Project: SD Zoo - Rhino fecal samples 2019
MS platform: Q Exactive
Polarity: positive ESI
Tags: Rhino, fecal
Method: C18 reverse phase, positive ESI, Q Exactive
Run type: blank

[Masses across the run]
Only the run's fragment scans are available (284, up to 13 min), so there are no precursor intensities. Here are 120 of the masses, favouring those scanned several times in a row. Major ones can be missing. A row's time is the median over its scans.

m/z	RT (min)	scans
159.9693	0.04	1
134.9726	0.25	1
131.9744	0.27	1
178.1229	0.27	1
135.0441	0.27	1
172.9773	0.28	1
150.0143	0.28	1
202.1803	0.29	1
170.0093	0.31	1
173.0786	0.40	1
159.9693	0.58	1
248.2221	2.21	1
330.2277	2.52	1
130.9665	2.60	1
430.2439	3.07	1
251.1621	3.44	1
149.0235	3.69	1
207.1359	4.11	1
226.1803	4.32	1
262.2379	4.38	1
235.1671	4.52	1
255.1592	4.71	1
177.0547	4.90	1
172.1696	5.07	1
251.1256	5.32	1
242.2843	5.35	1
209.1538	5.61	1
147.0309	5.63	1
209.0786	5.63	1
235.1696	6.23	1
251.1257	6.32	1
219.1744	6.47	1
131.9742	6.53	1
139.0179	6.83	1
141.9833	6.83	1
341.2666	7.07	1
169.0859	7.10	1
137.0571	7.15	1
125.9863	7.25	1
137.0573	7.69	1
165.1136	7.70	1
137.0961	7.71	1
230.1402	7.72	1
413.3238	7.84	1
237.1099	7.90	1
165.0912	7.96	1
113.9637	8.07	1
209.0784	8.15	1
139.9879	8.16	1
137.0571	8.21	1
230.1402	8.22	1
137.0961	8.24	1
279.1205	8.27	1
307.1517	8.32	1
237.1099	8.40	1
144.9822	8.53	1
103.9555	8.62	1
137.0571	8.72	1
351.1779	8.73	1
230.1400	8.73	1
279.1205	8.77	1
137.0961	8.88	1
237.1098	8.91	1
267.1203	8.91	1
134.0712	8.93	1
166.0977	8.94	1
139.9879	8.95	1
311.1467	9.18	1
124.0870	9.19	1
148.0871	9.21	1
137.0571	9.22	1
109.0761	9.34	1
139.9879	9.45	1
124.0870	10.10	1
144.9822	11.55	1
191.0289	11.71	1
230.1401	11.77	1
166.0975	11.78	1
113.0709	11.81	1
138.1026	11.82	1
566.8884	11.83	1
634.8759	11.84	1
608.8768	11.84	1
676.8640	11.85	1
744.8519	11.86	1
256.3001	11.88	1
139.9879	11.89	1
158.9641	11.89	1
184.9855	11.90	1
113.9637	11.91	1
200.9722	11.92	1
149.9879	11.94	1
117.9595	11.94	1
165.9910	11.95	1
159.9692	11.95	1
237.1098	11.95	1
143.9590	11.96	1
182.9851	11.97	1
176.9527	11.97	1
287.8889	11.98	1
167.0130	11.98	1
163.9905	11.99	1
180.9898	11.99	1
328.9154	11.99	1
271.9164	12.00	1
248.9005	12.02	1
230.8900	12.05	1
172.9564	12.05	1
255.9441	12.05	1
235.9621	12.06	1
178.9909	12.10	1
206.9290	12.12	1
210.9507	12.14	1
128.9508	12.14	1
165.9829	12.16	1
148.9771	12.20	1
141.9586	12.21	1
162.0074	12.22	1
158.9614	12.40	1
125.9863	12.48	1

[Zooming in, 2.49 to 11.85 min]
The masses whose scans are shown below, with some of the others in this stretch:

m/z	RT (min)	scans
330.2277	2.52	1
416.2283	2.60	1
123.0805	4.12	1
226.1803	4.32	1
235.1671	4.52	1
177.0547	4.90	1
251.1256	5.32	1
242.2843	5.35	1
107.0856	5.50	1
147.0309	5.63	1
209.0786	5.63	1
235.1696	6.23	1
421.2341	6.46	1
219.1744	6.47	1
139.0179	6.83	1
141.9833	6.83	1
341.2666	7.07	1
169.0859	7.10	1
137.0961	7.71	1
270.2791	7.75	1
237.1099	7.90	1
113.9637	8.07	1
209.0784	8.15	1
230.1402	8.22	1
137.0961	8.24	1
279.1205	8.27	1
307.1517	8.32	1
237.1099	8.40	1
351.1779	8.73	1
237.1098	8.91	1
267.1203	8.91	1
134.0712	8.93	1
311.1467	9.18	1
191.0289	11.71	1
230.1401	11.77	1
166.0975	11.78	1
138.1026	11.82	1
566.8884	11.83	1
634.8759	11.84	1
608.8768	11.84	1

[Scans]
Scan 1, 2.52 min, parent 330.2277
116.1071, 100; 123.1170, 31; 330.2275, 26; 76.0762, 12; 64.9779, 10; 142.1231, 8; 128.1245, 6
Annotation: Likely formula C17H31NO5 ([M+H]+, ion C17H32NO5+). (p = 0.94). Likely class: Fatty Acyls.
Candidates for C17H31NO5 [M+H]+, with the chance of each:
- 0.09 COCCN1C(C)(C)CC(OC(=O)CCCC(=O)O)CC1(C)C (in silico)
- 0.06 COCCN1C(C)(C)CC(OC(=O)CCC(=O)OC)CC1(C)C (in silico)
- 0.85 something else
Peak formulas, by exact mass:
- 330.2275 C17H32NO5+ precursor
- 142.1231 C8H16NO+
- 123.1170 C9H15+
- 116.1071 C6H14NO+
- 76.0762 C3H10NO+

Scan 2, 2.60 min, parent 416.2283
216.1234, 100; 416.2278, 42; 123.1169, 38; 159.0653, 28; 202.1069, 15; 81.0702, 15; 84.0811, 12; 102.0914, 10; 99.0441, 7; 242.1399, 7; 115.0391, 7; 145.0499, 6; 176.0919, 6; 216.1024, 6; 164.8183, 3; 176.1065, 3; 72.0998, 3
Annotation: Likely formula C20H33NO8 ([M+H]+, ion C20H34NO8+). (p = 0.94).
Peak formulas, by exact mass:
- 416.2278 C20H34NO8+ precursor
- 216.1234 C10H18NO4+
- 216.1024 C13H14NO2+
- 202.1069 C9H16NO4+
- 176.0919 C7H14NO4+
- 159.0653 C7H11O4+
- 145.0499 C6H9O4+
- 123.1169 C9H15+
- 115.0391 C5H7O3+
- 102.0914 C5H12NO+
- 99.0441 C5H7O2+
- 84.0811 C5H10N+
- 81.0702 C6H9+

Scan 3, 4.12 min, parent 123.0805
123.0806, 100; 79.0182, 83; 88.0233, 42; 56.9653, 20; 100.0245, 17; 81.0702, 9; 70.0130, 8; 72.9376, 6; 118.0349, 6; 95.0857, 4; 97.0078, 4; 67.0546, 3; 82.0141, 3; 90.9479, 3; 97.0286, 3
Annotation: Likely formula C8H10O ([M+H]+, ion C8H11O+). (p = 0.99). Likely class: Benzene and substituted derivatives.
Candidates for C8H10O [M+H]+, with the chance of each:
- 0.09 4-Methylbenzyl alcohol, Cc1ccc(CO)cc1
- 0.06 Benzyl methyl ether, COCc1ccccc1
- 0.05 1-Phenylethanol, CC(O)c1ccccc1
- 0.05 2-Methylbenzyl alcohol, Cc1ccccc1CO
- 0.04 2-Phenylethanol, OCCc1ccccc1
- 0.71 something else
Peak formulas, by exact mass:
- 123.0806 C8H11O+ precursor
- 95.0857 C7H11+ (CO lost)
- 81.0702 C6H9+ (C2H2O lost)
- 79.0182 C5H3O+ (C3H8 lost)

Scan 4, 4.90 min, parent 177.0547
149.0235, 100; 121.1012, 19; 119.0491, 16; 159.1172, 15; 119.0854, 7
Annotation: Ion formula C10H9O3+; adduct and structure open. (p = 0.98).
Candidates, with the chance of each:
- 0.29 Monoethyl phthalate, CCOC(=O)c1ccccc1C(=O)O as [M+H-H2O]+
- 0.04 4-oxo-2,3-dihydrochromene-6-carbaldehyde, O=Cc1ccc2c(c1)C(=O)CCO2 as [M+H]+
- 0.03 7-methylfuro[2,3-g][1,3]benzodioxole, Cc1cc2c3c(ccc2o1)OCO3 as [M+H]+
- 0.64 something else
Peak formulas, by exact mass:
- 149.0235 C8H5O3+ (C2H4 lost)
- 119.0491 C8H7O+ (C2H2O2 lost)

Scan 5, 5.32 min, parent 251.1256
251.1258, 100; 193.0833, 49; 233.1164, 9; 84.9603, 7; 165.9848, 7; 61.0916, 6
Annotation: Ion formula C12H20NaO4+; adduct and structure open. (p = 0.96).
Peak formulas, by exact mass:
- 251.1258 C12H20NaO4+ precursor
- 193.0833 C9H14NaO3+ (C3H6O lost)

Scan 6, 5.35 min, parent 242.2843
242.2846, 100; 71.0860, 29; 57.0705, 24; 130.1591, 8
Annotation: Ion formula C16H36N+; adduct and structure open. (p = 1.00). Likely class: Organonitrogen compounds.
Peak formulas, by exact mass:
- 242.2846 C16H36N+ precursor
- 130.1591 C8H20N+
- 71.0860 C5H11+
- 57.0705 C4H9+

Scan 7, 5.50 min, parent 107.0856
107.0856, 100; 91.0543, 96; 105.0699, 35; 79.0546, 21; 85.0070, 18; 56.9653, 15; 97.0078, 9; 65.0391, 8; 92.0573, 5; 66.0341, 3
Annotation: Ion formula C8H11+; adduct and structure open. (p = 1.00).
Candidates for C8H12O [M+H-H2O]+, with the chance of each:
- 0.07 2,5-dimethylcyclohexa-2,4-dien-1-ol, CC1=CC=C(C)C(O)C1
- 0.06 1,5-dimethylcyclohexa-2,4-dien-1-ol, CC1=CC=CC(C)(O)C1
- 0.05 1,4-dimethylcyclohexa-2,4-dien-1-ol, CC1=CCC(C)(O)C=C1
- 0.82 something else
Peak formulas, by exact mass:
- 107.0856 C8H11+ precursor
- 91.0543 C7H7+ (CH4 lost)
- 79.0546 C6H7+ (C2H4 lost)
- 65.0391 C5H5+ (C3H6 lost)

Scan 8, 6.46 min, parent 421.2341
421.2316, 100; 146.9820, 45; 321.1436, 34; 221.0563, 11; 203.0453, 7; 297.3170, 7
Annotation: Likely formula C18H39O7P ([M+Na]+, ion C18H39NaO7P+). (p = 1.00). Likely class: Organic phosphoric acids and derivatives.
Candidates for C18H39O7P [M+Na]+, with the chance of each:
- 0.17 Tri(butoxyethyl)phosphate, CCCCOCCOP(=O)(OCCOCCCC)OCCOCCCC
- 0.83 something else
Peak formulas, by exact mass:
- 421.2316 C18H39NaO7P+ precursor
- 321.1436 C12H27NaO6P+
- 203.0453 C6H13NaO4P+
- 146.9820 C2H5NaO4P+

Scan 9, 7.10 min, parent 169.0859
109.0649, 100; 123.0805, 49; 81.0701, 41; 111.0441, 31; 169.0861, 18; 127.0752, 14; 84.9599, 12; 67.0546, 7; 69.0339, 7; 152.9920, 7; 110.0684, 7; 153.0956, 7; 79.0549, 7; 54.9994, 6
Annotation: Likely formula C9H12O3 ([M+H]+, ion C9H13O3+). (p = 0.87).
Candidates for C9H12O3 [M+H]+, with the chance of each:
- 0.18 3-methyl-2-(3-oxobutyl)-2H-furan-5-one, CC(=O)CCC1OC(=O)C=C1C
- 0.14 3,5-dimethyl-5-(2-oxopropyl)furan-2-one, CC(=O)CC1(C)C=C(C)C(=O)O1
- 0.07 CC(=O)CCC1=C(C)COC1=O (in silico)
- 0.03 CC(=O)CC1OC(=O)C(C)=C1C (in silico)
- 0.58 something else
Peak formulas, by exact mass:
- 169.0861 C9H13O3+ precursor
- 127.0752 C7H11O2+ (C2H2O lost)
- 123.0805 C8H11O+ (CH2O2 lost)
- 111.0441 C6H7O2+ (C3H6O lost)
- 109.0649 C7H9O+ (C2H4O2 lost)
- 81.0701 C6H9+ (C3H4O3 lost)
- 79.0549 C6H7+ (C3H6O3 lost)
- 69.0339 C4H5O+
- 67.0546 C5H7+

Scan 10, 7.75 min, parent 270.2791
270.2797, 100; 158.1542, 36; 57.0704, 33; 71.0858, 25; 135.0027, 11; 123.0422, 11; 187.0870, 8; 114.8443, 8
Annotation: Likely formula C17H35NO ([M+H]+, ion C17H36NO+). (p = 0.94).
Candidates for C17H35NO [M+H]+, with the chance of each:
- 0.24 N,N-bis(2-ethylhexyl)formamide, CCCCC(CC)CN(C=O)CC(CC)CCCC
- 0.06 N-octylnonanamide, CCCCCCCCNC(=O)CCCCCCCC
- 0.04 N,N-dioctylformamide, CCCCCCCCN(C=O)CCCCCCCC
- 0.66 something else
Peak formulas, by exact mass:
- 270.2797 C17H36NO+ precursor
- 158.1542 C9H20NO+
- 71.0858 C5H11+
- 57.0704 C4H9+

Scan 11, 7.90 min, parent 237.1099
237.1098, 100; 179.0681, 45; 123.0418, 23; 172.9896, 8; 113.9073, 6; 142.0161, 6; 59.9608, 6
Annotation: Likely formula C11H18O4 ([M+Na]+, ion C11H18NaO4+). (p = 0.94).
Peak formulas, by exact mass:
- 237.1098 C11H18NaO4+ precursor
- 179.0681 C8H12NaO3+ (C3H6O lost)
- 123.0418 C5H8NaO2+

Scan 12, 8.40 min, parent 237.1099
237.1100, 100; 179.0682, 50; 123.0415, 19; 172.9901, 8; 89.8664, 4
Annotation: Ion formula C11H18NaO4+; adduct and structure open. (p = 0.96).
Peak formulas, by exact mass:
- 237.1100 C11H18NaO4+ precursor
- 179.0682 C8H12NaO3+ (C3H6O lost)
- 123.0415 C5H8NaO2+

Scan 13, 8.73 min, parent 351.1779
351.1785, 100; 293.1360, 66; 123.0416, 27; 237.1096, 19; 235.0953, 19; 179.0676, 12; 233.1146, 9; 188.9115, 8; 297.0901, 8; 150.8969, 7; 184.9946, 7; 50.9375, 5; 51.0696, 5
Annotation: Likely formula C17H28O6 ([M+Na]+, ion C17H28NaO6+). (p = 0.92).
Candidates for C17H28O6 [M+Na]+, with the chance of each:
- 0.12 CC(=O)OC1C2OC(C)(C)OC2CCC12OC(C)(C)OC2(C)C
- 0.05 CC(C)C=CC1(O)C(C2COC(C)(C)O2)OC2OC(C)(C)OC21
- 0.83 something else
Peak formulas, by exact mass:
- 351.1785 C17H28NaO6+ precursor
- 293.1360 C14H22NaO5+ (C3H6O lost)
- 237.1096 C11H18NaO4+
- 233.1146 C12H18NaO3+
- 179.0676 C8H12NaO3+
- 123.0416 C5H8NaO2+

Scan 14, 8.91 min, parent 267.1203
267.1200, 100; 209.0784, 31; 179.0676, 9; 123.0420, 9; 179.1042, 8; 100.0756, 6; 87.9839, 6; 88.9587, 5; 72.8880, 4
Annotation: Ion formula C12H20NaO5+; adduct and structure open. (p = 0.92).
Peak formulas, by exact mass:
- 267.1200 C12H20NaO5+ precursor
- 209.0784 C9H14NaO4+ (C3H6O lost)
- 179.1042 C9H16NaO2+ (C3H4O3 lost)
- 179.0676 C8H12NaO3+ (C4H8O2 lost)
- 123.0420 C5H8NaO2+

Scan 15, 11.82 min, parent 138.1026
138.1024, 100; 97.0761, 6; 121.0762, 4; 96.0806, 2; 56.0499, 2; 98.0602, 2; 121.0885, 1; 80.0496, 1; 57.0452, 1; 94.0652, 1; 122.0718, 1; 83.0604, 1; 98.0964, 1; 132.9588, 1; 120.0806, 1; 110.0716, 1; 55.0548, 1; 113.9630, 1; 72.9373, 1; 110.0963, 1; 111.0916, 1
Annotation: Ion formula C7H12N3+; adduct and structure open. (p = 1.00).
Peak formulas, by exact mass:
- 138.1024 C7H12N3+ precursor
- 122.0718 C6H8N3+ (CH4 lost)
- 121.0762 C7H9N2+ (NH3 lost)
- 111.0916 C6H11N2+ (HCN lost)
- 110.0716 C5H8N3+ (C2H4 lost)
- 98.0964 C6H12N+ (CN2 lost)
- 97.0761 C5H9N2+ (C2H3N lost)
- 96.0806 C6H10N+ (CH2N2 lost)
- 94.0652 C6H8N+ (CH4N2 lost)
- 83.0604 C4H7N2+ (C3H5N lost)
- 80.0496 C5H6N+ (C2H6N2 lost)
- 57.0452 C2H5N2+ (C5H7N lost)
- 56.0499 C3H6N+ (C4H6N2 lost)
- 55.0548 C4H7+ (C3H5N3 lost)

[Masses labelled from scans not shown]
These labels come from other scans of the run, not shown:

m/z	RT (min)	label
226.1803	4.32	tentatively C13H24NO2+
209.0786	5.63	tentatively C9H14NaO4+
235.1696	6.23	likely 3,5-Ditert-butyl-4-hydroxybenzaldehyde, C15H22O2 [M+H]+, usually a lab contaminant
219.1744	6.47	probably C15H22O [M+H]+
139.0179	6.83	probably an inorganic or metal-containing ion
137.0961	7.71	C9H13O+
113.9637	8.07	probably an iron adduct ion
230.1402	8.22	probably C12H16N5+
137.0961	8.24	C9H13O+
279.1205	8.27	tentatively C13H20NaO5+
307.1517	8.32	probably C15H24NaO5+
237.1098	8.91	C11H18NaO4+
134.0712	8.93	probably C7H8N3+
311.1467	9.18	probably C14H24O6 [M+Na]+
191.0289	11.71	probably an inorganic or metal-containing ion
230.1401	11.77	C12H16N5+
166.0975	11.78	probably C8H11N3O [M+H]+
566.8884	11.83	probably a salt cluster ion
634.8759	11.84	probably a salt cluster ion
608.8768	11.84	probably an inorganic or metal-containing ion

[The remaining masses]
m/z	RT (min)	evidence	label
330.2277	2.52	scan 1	probably C17H31NO5 [M+H]+
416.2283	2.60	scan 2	probably C20H33NO8 [M+H]+
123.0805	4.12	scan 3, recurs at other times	probably C8H10O [M+H]+ (perhaps background, or a peak's tail)
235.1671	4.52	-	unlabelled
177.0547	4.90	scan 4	C10H9O3+
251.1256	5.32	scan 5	C12H20NaO4+
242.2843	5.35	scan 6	C16H36N+
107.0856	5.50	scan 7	C8H11+
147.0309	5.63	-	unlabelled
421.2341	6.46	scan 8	probably C18H39O7P [M+Na]+
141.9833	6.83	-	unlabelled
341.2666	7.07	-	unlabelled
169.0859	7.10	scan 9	probably C9H12O3 [M+H]+
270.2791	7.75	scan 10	probably C17H35NO [M+H]+
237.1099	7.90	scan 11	probably C11H18O4 [M+Na]+
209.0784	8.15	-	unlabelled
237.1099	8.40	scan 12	C11H18NaO4+
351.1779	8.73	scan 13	probably C17H28O6 [M+Na]+
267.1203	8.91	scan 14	C12H20NaO5+
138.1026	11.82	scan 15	C7H12N3+